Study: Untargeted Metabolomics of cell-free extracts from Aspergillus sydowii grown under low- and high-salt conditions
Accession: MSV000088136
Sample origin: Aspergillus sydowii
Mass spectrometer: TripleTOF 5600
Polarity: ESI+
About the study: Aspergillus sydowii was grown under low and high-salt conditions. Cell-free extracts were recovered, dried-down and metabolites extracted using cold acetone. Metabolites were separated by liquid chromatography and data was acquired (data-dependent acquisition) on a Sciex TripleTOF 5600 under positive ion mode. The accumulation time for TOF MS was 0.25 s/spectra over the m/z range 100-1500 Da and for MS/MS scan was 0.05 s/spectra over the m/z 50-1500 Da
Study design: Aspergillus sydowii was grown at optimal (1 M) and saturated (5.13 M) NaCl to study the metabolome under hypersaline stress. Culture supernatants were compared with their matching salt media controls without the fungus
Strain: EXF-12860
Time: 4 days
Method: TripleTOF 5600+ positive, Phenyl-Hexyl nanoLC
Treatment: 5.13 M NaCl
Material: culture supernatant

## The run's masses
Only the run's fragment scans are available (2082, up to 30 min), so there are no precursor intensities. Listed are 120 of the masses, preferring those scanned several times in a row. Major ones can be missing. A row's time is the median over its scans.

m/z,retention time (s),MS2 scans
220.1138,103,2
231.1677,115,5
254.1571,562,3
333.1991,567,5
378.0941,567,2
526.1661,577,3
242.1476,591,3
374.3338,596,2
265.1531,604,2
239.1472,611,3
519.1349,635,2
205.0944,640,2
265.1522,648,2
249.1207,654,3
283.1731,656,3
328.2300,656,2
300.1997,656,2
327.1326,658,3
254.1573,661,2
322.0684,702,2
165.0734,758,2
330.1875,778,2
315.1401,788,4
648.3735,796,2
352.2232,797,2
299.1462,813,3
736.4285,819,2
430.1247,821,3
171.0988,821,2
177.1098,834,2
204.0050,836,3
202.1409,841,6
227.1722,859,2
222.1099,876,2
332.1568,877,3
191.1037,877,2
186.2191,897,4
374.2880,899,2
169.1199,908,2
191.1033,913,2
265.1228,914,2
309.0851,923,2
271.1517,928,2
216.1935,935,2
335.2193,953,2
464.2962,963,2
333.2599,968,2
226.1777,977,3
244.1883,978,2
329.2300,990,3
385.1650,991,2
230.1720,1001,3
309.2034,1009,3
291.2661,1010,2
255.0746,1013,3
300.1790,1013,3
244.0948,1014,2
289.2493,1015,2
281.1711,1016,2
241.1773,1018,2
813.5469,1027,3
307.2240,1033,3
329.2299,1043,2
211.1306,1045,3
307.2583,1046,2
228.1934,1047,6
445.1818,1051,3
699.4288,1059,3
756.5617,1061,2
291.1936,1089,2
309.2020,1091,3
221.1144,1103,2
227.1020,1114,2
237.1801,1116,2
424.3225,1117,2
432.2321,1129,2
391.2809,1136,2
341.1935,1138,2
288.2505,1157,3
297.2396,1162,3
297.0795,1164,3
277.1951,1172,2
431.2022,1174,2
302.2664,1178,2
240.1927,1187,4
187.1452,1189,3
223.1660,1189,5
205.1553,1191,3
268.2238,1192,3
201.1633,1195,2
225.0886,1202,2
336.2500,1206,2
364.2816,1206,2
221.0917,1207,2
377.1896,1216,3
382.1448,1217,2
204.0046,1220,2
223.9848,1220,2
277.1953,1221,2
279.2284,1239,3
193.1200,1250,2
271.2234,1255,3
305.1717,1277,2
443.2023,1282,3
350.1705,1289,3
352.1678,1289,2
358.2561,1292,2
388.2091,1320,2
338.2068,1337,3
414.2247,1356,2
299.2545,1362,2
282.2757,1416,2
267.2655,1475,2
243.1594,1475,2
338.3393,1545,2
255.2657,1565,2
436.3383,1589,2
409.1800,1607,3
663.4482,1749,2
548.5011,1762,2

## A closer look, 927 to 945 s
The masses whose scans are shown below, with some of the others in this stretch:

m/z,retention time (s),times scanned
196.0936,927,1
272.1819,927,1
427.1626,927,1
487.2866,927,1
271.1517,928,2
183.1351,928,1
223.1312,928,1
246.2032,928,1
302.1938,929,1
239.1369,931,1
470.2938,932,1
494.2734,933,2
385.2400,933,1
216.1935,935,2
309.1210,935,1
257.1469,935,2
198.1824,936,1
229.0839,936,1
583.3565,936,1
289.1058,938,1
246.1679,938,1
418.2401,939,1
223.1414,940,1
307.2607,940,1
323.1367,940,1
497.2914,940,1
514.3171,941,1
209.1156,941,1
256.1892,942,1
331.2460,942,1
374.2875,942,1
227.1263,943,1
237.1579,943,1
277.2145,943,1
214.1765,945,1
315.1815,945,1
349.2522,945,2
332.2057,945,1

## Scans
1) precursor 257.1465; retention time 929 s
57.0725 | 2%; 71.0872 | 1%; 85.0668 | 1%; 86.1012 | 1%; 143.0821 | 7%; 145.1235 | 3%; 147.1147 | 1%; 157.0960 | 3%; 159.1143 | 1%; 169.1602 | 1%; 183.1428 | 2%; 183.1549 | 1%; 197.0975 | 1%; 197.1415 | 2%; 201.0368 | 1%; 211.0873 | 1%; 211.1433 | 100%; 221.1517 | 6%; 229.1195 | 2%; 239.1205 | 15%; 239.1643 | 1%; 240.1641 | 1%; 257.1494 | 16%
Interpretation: C12H21N2O4+; most likely C12H20N2O4 as [M+H]+. No structure assigned. A better scan would help confirm this.
Structure candidates for C12H20N2O4 [M+H]+, most likely first: 2-amino-3-(4-hexyl-3-oxo-1,2-oxazol-5-yl)propanoic acid, CCCCCCc1c(CC(N)C(=O)O)o[nH]c1=O, p=0.28; other, p=0.72
Annotated peaks: 257.1494 precursor; 211.1433 C11H19N2O2+ (loss of CH2O2); 143.0821 C6H11N2O2+ (loss of C6H10O2)

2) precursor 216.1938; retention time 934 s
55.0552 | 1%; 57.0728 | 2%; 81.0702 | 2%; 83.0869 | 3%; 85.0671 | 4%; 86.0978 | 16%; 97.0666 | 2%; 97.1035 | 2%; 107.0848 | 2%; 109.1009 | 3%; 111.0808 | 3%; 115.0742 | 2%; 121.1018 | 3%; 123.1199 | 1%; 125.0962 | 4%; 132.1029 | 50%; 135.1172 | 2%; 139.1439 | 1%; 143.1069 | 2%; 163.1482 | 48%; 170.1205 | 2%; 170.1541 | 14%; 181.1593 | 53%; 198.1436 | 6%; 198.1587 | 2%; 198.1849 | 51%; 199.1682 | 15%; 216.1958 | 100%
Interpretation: Ion formula C12H26NO2+; adduct and structure open.
Annotated peaks: 216.1958 precursor; 199.1682 C12H23O2+ (loss of NH3); 198.1849 C12H24NO+ (loss of H2O); 181.1593 C12H21O+ (loss of H2O + NH3); 170.1541 C10H20NO+ (loss of C2H6O); 163.1482 C12H19+ (loss of 2 H2O + NH3); 121.1018 C9H13+; 111.0808 C7H11O+; 109.1009 C8H13+

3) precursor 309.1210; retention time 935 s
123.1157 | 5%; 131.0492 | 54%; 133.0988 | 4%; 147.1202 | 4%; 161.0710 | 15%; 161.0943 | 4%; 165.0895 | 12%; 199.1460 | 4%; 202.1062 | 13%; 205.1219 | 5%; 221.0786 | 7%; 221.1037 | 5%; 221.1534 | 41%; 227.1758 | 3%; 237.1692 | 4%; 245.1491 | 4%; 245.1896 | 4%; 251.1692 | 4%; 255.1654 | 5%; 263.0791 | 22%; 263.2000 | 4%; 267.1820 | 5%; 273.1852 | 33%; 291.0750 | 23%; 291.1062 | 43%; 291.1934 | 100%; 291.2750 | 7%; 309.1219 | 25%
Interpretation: Tentative composition C18H17N2O3+.

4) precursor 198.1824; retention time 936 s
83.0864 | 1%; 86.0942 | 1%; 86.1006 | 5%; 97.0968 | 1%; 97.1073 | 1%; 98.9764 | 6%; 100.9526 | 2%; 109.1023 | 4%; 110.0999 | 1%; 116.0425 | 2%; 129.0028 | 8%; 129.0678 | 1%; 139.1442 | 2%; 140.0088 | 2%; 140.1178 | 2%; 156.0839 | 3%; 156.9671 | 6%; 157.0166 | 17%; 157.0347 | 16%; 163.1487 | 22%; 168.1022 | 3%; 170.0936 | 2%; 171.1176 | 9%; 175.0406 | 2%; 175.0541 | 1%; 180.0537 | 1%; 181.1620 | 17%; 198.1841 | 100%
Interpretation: Ion formula C12H24NO+; adduct and structure open. A better scan would help confirm this.

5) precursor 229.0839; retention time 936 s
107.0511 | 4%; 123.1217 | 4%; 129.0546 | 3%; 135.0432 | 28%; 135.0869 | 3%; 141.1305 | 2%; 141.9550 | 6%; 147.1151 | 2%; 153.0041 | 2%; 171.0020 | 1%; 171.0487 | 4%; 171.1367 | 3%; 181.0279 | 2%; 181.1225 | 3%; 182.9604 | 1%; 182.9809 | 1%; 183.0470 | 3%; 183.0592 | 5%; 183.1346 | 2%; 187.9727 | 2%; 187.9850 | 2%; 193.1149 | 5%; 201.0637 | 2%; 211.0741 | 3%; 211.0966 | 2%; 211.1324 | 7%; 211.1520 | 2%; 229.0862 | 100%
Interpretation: C14H13O3+; most likely C14H12O3 as [M+H]+. No structure assigned.

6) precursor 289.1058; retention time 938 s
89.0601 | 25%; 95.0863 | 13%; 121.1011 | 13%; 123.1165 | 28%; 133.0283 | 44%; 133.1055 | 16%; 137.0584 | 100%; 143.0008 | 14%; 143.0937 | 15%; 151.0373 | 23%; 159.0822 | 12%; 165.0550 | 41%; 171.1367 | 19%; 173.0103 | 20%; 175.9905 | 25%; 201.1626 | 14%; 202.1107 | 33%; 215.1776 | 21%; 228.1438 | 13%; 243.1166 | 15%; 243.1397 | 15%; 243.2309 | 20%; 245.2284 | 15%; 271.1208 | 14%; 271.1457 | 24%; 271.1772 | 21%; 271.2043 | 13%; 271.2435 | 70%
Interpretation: Tentative composition C16H17O5+. A better scan would help confirm this.

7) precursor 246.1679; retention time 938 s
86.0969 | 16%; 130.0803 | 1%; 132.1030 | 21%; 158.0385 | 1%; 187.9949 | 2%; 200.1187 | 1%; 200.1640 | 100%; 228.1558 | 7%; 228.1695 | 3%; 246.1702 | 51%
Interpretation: Ion formula C12H24NO4+; adduct and structure open. Class: Carboxylic acids and derivatives.
Annotated peaks: 246.1702 precursor; 200.1640 C11H22NO2+ (loss of CH2O2); 86.0969 C5H12N+ (loss of C7H12O4)

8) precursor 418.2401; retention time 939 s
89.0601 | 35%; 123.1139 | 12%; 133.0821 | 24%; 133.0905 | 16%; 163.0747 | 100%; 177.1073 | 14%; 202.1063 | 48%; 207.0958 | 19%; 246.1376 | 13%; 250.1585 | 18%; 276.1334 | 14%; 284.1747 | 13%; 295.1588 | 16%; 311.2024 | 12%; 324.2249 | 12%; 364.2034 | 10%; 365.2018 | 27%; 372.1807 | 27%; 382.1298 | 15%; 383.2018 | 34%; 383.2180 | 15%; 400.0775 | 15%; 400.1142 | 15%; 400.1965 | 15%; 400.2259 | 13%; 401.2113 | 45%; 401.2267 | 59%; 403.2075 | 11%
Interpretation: Low-mass fragments fit 89.0601 C4H9O2+.

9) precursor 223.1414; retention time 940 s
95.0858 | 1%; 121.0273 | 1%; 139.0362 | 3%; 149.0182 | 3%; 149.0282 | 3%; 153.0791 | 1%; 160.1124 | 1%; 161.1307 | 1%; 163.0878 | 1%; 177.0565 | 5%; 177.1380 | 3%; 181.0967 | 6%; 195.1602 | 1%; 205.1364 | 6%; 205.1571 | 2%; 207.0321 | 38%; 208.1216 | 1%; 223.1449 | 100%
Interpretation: Reads as siloxane background ion.

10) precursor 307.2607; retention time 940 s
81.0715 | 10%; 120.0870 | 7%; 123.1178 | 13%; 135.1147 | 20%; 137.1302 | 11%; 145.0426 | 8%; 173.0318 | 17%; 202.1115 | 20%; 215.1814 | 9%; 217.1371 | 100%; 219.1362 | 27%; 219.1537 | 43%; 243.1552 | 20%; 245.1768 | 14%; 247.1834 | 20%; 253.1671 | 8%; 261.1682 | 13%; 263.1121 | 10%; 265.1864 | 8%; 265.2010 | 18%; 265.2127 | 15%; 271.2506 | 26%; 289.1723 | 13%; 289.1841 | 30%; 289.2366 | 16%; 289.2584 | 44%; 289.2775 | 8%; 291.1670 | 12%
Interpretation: Tentative composition C20H35O2+. Some main peaks are unassigned, so the spectrum may be mixed.

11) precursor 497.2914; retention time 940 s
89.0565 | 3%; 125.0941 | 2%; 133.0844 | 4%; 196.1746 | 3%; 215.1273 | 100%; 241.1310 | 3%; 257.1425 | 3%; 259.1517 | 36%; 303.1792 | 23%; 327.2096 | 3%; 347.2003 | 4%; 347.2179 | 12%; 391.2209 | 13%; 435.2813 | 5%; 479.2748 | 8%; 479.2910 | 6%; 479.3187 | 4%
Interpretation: C23H45O11+; most likely C23H44O11 as [M+H]+. No structure assigned. A better scan would help confirm this.
Structure candidates for C23H44O11 [M+H]+, most likely first: O=C(O)CCCCCCCC(=O)OCCOCCOCCOCCOCCOCCOCCO (in silico), p=0.14; other, p=0.86
Annotated peaks: 303.1792 C15H27O6+ (loss of C8H18O5); 215.1273 C11H19O4+

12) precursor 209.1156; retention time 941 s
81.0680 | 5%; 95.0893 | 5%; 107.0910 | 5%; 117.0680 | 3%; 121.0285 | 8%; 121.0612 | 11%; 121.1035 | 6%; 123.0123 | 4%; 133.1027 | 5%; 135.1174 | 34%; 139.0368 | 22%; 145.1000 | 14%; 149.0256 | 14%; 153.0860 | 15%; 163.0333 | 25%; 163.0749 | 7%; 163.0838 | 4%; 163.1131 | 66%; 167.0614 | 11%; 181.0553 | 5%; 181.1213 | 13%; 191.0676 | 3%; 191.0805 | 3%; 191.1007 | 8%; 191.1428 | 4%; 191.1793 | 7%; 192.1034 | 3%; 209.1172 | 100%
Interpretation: C12H17O3+; most likely C12H16O3 as [M+H]+. No structure assigned.

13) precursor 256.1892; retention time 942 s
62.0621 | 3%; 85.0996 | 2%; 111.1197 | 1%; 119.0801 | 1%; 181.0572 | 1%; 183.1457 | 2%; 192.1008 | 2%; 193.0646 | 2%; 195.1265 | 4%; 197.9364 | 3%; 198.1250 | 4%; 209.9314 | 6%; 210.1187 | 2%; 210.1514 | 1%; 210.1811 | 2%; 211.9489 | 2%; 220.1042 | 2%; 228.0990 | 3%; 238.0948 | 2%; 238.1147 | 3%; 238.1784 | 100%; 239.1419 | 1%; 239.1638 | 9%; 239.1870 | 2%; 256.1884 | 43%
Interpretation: Ion formula C14H26NO3+; adduct and structure open.
Annotated peaks: 256.1884 precursor; 239.1638 C14H23O3+ (loss of NH3); 238.1784 C14H24NO2+ (loss of H2O)

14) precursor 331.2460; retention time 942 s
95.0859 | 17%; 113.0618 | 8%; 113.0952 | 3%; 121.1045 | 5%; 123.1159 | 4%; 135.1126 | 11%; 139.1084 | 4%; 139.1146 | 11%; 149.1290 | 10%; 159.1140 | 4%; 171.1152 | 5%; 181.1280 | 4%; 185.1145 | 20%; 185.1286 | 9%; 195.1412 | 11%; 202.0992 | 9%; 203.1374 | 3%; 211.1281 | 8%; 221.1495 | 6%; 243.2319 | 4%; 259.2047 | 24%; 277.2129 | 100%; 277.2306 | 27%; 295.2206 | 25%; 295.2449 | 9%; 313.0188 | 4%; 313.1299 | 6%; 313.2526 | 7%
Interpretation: Tentative composition C18H35O5+.

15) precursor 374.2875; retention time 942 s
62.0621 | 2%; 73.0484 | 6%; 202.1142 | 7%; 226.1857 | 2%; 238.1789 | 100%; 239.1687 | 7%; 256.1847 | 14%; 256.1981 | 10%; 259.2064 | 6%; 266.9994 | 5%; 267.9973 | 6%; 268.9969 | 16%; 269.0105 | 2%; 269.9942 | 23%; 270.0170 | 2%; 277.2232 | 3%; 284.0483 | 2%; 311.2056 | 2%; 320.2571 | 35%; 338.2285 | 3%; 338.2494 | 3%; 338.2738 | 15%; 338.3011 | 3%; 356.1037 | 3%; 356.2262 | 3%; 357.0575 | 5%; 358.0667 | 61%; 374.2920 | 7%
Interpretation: Tentative composition C20H40NO5+. Another ion of the same compound would help confirm this.

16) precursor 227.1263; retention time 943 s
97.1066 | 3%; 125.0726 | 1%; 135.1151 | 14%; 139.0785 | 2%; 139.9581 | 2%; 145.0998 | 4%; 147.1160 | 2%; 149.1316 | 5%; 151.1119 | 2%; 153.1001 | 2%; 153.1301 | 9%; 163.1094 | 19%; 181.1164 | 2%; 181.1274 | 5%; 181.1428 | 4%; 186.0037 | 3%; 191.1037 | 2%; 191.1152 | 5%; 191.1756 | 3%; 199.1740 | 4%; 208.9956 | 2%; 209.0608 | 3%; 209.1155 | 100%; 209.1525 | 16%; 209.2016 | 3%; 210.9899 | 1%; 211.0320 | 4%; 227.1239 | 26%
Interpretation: C12H19O4+; most likely C12H18O4 as [M+H]+. No structure assigned.
Annotated peaks: 209.1155 C12H17O3+ (loss of H2O); 149.1316 C11H17+ (loss of CH2O4)

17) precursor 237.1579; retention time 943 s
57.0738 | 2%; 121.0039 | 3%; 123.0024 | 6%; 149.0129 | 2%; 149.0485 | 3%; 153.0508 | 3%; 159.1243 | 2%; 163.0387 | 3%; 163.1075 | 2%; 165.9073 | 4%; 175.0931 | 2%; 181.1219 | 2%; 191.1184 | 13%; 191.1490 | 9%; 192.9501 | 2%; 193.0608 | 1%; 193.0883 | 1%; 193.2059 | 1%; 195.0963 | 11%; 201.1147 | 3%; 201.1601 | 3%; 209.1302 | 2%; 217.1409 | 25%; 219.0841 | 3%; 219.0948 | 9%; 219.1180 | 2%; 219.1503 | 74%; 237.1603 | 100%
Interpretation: Ion formula C13H21N2O2+; adduct and structure open.
Annotated peaks: 237.1603 precursor; 219.1503 C13H19N2O+ (loss of H2O); 191.1184 C11H15N2O+ (loss of C2H6O)

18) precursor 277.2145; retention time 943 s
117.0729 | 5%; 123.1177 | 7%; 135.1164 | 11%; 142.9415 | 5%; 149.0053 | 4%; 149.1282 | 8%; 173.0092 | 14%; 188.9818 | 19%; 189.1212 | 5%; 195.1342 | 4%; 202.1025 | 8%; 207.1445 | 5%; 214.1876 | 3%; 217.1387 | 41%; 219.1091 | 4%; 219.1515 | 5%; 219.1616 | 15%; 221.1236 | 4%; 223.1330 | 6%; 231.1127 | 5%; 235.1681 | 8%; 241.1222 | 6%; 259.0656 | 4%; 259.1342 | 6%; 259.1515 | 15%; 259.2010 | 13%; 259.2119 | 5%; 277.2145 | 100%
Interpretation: Tentative composition C18H29O2+.

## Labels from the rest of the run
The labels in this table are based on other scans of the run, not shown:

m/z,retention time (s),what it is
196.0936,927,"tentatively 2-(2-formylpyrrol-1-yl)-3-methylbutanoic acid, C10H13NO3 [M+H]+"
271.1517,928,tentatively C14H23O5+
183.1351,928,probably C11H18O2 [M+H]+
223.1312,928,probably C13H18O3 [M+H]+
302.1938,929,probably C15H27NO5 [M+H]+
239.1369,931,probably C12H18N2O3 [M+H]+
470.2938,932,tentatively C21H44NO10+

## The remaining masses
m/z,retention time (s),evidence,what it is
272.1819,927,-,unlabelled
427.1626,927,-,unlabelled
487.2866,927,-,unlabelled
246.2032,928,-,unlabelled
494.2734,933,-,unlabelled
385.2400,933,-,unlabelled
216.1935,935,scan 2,C12H26NO2+
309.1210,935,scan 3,tentatively C18H17N2O3+
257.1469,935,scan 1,probably C12H20N2O4 [M+H]+
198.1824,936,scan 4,probably C12H24NO+
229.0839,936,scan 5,probably C14H12O3 [M+H]+
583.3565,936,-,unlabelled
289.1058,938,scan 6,tentatively C16H17O5+
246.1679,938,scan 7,C12H24NO4+
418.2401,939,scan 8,unlabelled
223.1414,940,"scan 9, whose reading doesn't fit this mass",unlabelled
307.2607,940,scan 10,tentatively C20H35O2+ (the spectrum may be mixed)
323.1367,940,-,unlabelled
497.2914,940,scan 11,probably C23H44O11 [M+H]+
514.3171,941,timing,probably [M+NH4]+ of the molecule that gives 497.2914 (C23H44O11)
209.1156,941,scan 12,probably C12H16O3 [M+H]+
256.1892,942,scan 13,C14H26NO3+
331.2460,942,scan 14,tentatively C18H35O5+
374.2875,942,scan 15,tentatively C20H40NO5+
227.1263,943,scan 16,probably C12H18O4 [M+H]+
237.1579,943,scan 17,C13H21N2O2+
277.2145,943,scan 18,tentatively C18H29O2+
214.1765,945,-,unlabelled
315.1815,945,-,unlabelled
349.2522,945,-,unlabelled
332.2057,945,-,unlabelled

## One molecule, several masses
- At 940 s, 2 masses probably come from one molecule, C23H44O11: 497.2914 [M+H]+ and 514.3171 [M+NH4]+.